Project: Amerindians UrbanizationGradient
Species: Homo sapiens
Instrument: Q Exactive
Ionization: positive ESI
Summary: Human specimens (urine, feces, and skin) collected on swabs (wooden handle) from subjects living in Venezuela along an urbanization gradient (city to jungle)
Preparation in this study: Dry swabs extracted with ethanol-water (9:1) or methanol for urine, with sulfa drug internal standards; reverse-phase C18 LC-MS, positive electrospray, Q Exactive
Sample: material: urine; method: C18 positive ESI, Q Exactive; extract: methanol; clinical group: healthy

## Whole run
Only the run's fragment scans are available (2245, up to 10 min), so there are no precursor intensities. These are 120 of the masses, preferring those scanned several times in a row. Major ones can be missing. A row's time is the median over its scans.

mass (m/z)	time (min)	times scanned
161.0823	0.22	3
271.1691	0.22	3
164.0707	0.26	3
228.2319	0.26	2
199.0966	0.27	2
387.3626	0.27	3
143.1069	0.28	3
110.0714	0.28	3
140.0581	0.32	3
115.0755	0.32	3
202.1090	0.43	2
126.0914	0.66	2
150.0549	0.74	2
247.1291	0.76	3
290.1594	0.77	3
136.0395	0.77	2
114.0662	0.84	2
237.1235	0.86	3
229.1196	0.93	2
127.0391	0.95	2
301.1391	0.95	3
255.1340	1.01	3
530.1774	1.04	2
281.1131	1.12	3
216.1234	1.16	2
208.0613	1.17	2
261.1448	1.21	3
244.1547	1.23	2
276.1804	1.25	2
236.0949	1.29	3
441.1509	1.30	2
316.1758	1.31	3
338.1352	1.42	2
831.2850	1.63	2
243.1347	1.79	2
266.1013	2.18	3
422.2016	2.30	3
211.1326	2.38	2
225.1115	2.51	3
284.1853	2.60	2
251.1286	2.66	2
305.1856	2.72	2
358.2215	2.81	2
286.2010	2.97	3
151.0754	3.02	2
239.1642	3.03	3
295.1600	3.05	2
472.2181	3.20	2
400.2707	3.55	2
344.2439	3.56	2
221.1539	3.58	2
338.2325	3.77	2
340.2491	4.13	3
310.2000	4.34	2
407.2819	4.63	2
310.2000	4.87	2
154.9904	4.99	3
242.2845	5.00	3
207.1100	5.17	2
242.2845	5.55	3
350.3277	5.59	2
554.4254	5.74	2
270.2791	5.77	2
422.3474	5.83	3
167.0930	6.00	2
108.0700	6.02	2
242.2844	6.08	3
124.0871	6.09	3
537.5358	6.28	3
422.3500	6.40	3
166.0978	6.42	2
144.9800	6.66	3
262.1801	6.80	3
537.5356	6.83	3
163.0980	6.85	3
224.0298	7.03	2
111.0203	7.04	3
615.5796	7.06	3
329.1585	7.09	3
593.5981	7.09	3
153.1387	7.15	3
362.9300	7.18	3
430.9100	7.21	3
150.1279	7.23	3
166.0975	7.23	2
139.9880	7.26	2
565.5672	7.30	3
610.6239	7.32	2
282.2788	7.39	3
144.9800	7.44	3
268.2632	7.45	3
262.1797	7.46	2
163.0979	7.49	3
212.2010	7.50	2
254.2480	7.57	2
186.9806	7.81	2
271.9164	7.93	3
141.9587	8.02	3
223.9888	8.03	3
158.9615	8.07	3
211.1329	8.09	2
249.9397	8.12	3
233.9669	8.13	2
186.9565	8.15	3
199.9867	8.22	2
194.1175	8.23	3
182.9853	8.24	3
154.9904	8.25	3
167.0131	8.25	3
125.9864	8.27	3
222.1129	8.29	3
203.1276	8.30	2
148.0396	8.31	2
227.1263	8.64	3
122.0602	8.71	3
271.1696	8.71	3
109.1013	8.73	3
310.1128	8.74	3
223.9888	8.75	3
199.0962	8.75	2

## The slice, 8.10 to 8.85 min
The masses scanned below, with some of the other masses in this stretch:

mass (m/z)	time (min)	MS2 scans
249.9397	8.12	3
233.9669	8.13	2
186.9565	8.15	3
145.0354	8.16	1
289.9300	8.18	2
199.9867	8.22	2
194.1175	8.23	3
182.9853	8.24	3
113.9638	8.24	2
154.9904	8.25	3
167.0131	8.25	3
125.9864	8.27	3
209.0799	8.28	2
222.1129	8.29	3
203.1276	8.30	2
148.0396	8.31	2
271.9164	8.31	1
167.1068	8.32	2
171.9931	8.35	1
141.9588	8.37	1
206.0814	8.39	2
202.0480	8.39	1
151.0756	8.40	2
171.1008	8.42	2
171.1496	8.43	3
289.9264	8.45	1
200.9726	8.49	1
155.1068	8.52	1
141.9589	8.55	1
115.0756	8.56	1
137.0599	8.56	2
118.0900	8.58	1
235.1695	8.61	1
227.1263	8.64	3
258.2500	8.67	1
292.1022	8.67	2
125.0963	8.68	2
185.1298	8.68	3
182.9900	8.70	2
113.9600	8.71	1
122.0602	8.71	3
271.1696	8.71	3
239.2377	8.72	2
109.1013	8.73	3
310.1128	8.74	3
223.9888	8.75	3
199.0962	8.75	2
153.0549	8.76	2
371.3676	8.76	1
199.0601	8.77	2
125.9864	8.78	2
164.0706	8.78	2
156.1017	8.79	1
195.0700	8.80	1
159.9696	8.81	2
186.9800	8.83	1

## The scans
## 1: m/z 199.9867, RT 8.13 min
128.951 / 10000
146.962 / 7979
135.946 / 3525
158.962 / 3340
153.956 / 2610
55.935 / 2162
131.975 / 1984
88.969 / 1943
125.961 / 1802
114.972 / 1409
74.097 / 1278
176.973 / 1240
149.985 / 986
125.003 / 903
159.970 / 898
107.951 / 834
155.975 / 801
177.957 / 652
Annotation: Reads as inorganic or metal-containing ion.

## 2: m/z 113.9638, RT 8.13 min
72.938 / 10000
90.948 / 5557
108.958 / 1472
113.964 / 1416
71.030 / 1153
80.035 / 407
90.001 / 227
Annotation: Probably not a sample metabolite as such: iron adduct ion, FeC2H4NO+.

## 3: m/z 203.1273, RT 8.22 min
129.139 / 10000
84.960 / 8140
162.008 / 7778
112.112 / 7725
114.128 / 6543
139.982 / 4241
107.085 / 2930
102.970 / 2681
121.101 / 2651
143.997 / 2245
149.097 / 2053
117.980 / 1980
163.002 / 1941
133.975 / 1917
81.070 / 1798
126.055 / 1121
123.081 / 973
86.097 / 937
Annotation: Likely formula C10H18O4 ([M+H]+, ion C10H19O4+). Some main peaks are unassigned, so the spectrum may be mixed.

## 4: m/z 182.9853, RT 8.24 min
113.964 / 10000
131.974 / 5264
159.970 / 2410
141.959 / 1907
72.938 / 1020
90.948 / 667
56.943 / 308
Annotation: Reads as inorganic or metal-containing ion.

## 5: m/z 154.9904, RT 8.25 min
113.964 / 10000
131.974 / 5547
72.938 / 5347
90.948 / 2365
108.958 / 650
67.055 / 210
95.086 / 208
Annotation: Reads as inorganic or metal-containing ion.

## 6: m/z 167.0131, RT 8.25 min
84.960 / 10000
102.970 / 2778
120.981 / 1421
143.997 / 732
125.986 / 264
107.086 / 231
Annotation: Reads as inorganic or metal-containing ion.

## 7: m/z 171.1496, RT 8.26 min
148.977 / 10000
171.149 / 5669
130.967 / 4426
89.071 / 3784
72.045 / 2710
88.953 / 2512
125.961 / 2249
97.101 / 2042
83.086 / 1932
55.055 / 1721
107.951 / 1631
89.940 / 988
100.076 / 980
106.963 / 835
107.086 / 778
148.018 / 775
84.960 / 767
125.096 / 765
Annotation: Ion formula probably C9H19N2O+. Some main peaks are unassigned, so the spectrum may be mixed.

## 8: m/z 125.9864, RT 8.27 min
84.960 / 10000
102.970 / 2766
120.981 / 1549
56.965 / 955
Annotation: Probably not a sample metabolite as such: calcium adduct ion, CaC3H4NO2+.

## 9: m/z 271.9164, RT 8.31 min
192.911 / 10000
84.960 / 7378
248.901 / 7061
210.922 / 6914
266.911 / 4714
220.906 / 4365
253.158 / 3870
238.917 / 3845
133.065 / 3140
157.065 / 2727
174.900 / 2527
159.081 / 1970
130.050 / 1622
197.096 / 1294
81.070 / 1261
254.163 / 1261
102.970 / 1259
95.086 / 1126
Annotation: Reads as inorganic or metal-containing ion.

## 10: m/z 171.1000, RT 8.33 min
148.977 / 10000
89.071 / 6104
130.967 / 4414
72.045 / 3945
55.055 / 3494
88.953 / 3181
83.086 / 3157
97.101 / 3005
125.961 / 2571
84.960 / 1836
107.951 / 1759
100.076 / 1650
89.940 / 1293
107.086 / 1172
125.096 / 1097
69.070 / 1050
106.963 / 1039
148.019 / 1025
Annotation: By mass alone: 125.096 C8H13O+, 107.086 C8H11+, 97.101 C7H13+, 83.086 C6H11+.

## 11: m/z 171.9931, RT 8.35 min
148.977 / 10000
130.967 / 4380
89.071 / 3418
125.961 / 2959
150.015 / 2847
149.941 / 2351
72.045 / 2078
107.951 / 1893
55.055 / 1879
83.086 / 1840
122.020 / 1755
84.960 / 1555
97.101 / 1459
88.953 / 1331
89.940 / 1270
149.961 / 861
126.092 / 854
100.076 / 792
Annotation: Reads as inorganic or metal-containing ion.

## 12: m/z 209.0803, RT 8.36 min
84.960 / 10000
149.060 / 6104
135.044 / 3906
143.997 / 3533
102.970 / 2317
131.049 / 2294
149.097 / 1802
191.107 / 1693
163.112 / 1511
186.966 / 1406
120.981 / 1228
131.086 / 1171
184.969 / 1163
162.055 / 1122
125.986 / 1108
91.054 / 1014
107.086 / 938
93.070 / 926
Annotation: Ion formula C11H13O4+; adduct and structure open. A better scan would help confirm this. Some main peaks are unassigned, so the spectrum may be mixed.

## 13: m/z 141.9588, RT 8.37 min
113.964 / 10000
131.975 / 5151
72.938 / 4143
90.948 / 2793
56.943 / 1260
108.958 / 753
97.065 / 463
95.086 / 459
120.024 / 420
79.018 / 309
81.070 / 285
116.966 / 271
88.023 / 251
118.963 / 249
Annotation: Reads as inorganic or metal-containing ion.

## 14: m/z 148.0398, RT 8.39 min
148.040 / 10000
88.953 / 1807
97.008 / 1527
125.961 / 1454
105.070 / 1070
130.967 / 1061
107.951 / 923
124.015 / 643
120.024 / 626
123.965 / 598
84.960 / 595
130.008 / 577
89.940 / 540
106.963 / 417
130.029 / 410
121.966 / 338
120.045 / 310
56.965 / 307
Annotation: Ion formula C8H6NO2+; adduct and structure open. A better scan would help confirm this.

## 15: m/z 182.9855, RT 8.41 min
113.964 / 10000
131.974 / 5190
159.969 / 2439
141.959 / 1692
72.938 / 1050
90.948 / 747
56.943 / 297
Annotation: Reads as inorganic or metal-containing ion.

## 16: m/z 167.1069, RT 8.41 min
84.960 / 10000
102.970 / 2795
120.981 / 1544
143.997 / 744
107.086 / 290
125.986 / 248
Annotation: Ion formula probably C10H15O2+. Some main peaks are unassigned, so the spectrum may be mixed.

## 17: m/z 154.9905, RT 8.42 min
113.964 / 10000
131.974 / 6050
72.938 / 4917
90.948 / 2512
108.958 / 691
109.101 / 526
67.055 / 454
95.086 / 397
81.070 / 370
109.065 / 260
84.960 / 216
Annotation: Reads as inorganic or metal-containing ion.

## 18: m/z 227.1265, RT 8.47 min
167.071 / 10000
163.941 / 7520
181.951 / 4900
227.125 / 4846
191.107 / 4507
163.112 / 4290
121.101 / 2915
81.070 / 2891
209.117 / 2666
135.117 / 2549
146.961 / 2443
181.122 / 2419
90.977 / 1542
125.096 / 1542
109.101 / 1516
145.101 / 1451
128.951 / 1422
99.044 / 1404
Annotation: Likely formula C12H18O4 ([M+H]+, ion C12H19O4+). A better scan would help confirm this.
Peak formulas, by exact mass: 81.070 C6H9+; 99.044 C5H7O2+; 109.101 C8H13+; 121.101 C9H13+; 125.096 C8H13O+; 135.117 C10H15+ loss of C2H4O4; 145.101 C11H13+; 163.112 C11H15O+ loss of CH2O2 + H2O; 167.071 C9H11O3+ loss of C3H8O; 181.122 C11H17O2+ loss of CH2O2; 191.107 C12H15O2+ loss of 2 H2O; 209.117 C12H17O3+ loss of H2O

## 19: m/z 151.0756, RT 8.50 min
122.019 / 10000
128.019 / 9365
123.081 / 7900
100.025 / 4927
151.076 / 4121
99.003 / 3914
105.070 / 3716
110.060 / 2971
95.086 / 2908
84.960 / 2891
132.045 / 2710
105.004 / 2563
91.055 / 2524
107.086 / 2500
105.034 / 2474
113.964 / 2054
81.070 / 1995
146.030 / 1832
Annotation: Ion formula C9H11O2+; adduct and structure open. May be an in-source fragment.

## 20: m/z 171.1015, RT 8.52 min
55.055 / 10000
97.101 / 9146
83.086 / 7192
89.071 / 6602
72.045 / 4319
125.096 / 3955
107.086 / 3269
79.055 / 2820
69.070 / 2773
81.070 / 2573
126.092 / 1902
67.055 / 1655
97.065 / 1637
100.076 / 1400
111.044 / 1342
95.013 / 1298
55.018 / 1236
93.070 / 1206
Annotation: Ion formula C9H15O3+; adduct and structure open.
Structure candidates, most likely first: 0.23 Azelaic acid, O=C(O)CCCCCCCC(=O)O as [M+H-H2O]+; 0.04 3-pentan-3-yloxolane-2,5-dione, CCC(CC)C1CC(=O)OC1=O as [M+H]+; 0.73 not listed
Peak formulas, by exact mass: 55.018 C3H3O+; 55.055 C4H7+; 67.055 C5H7+; 69.070 C5H9+; 79.055 C6H7+ loss of C3H8O3; 81.070 C6H9+ loss of C3H6O3; 83.086 C6H11+ loss of C3H4O3; 93.070 C7H9+ loss of C2H6O3; 97.065 C6H9O+ loss of C3H6O2; 97.101 C7H13+ loss of C2H2O3; 107.086 C8H11+ loss of CH2O2 + H2O; 111.044 C6H7O2+ loss of C3H8O; 125.096 C8H13O+ loss of CH2O2

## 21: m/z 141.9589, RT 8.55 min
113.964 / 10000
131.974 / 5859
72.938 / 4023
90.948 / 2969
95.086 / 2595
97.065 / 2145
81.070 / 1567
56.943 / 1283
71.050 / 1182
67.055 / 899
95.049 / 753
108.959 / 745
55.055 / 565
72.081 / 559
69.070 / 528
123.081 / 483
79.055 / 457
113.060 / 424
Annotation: Reads as inorganic or metal-containing ion.

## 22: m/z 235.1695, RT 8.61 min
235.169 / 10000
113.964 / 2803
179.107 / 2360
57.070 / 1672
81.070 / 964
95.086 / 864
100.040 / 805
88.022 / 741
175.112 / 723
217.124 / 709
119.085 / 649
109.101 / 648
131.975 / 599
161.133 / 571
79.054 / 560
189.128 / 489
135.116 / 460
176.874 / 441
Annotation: Ion formula C15H23O2+; adduct and structure open.
Structure candidates for C15H22O2 [M+H]+, most likely first: 0.10 3,5-Ditert-butyl-4-hydroxybenzaldehyde, CC(C)(C)c1cc(C=O)cc(C(C)(C)C)c1O; 0.03 CCOC(=O)C1=CCC=C(CCC=C(C)C)C1; 0.87 not listed
Peak formulas, by exact mass: 57.070 C4H9+; 79.054 C6H7+; 81.070 C6H9+; 95.086 C7H11+; 109.101 C8H13+; 119.085 C9H11+; 135.116 C10H15+; 161.133 C12H17+ loss of C3H6O2; 175.112 C12H15O+ loss of C3H8O; 179.107 C11H15O2+ loss of C4H8; 189.128 C13H17O+ loss of C2H6O; 235.169 C15H23O2+ (precursor)

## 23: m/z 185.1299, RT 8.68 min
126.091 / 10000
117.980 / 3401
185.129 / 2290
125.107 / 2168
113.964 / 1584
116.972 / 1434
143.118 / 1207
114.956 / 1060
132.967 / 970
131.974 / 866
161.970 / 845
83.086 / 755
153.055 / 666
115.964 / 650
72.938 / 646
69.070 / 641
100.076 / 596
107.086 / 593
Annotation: Likely formula C9H16N2O2 ([M+H]+, ion C9H17N2O2+).
Peak formulas, by exact mass: 69.070 C5H9+; 83.086 C6H11+; 100.076 C5H10NO+ loss of C4H7NO; 107.086 C8H11+ loss of CH6N2O2; 125.107 C7H13N2+ loss of C2H4O2; 126.091 C7H12NO+ loss of C2H5NO; 143.118 C7H15N2O+ loss of C2H2O; 185.129 C9H17N2O2+ (precursor)

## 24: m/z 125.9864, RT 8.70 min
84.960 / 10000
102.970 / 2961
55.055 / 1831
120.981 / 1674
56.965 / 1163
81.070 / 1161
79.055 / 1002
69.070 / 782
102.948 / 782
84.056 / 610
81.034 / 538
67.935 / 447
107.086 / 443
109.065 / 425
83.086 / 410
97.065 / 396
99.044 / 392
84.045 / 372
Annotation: Reads as inorganic or metal-containing ion. A better scan would help confirm this.

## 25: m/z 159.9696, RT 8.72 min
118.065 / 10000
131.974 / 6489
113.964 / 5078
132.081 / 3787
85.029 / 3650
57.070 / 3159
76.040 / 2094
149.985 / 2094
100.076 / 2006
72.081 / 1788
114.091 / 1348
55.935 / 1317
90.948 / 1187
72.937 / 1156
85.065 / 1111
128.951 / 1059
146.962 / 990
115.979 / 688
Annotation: Probably not a sample metabolite as such: iron adduct ion, FeC3H6NO3+.

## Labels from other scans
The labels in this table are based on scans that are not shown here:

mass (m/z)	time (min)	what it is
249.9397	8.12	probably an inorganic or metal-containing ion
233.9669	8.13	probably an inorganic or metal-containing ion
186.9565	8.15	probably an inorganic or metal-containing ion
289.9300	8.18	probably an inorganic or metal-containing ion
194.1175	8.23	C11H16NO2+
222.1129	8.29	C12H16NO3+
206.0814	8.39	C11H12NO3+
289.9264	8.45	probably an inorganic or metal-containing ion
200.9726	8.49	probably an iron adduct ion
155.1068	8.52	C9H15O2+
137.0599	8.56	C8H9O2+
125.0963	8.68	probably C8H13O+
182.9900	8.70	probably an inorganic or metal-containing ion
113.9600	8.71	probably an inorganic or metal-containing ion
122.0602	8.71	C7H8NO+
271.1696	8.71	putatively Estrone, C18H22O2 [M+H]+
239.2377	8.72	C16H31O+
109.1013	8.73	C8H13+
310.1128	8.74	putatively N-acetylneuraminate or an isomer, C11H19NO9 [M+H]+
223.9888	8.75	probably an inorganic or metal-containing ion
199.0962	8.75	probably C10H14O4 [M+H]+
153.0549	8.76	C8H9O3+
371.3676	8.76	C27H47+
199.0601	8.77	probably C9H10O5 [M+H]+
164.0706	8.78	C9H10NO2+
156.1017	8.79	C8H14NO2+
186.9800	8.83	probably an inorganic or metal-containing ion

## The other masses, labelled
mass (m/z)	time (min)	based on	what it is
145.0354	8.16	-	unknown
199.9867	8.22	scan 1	probably an inorganic or metal-containing ion
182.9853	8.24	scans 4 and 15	probably an inorganic or metal-containing ion
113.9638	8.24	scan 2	probably an iron adduct ion
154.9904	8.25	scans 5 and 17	probably an inorganic or metal-containing ion
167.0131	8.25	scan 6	probably an inorganic or metal-containing ion
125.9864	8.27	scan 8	probably a calcium adduct ion
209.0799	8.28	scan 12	probably C11H13O4+ (the spectrum may be mixed)
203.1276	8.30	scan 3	probably C10H18O4 [M+H]+ (the spectrum may be mixed)
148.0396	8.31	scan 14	probably C8H6NO2+
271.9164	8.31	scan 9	probably an inorganic or metal-containing ion
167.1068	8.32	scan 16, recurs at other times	tentatively C10H15O2+ (the spectrum may be mixed) (perhaps background, or a peak's tail)
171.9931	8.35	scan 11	probably an inorganic or metal-containing ion
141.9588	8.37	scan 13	probably an inorganic or metal-containing ion
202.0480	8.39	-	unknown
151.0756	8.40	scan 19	probably C9H11O2+
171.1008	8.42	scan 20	C9H15O3+
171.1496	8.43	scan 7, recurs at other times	tentatively C9H19N2O+ (the spectrum may be mixed) (perhaps background, or a peak's tail)
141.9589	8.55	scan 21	probably an inorganic or metal-containing ion
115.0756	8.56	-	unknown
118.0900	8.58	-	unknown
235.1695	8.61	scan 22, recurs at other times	C15H23O2+ (perhaps background, or a peak's tail)
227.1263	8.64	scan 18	probably C12H18O4 [M+H]+
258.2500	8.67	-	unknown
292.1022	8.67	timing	probably [M+H-H2O]+ of the molecule that gives 310.1128 (putatively N-acetylneuraminate or an isomer)
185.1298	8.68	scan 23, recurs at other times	probably C9H16N2O2 [M+H]+ (perhaps background, or a peak's tail)
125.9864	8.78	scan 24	probably an inorganic or metal-containing ion
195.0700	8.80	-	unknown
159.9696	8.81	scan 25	probably an iron adduct ion

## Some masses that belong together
- At 8.74 min, 2 masses probably come from one molecule, putatively N-acetylneuraminate or an isomer (C11H19NO9): 310.1128 [M+H]+ and 292.1022 [M+H-H2O]+.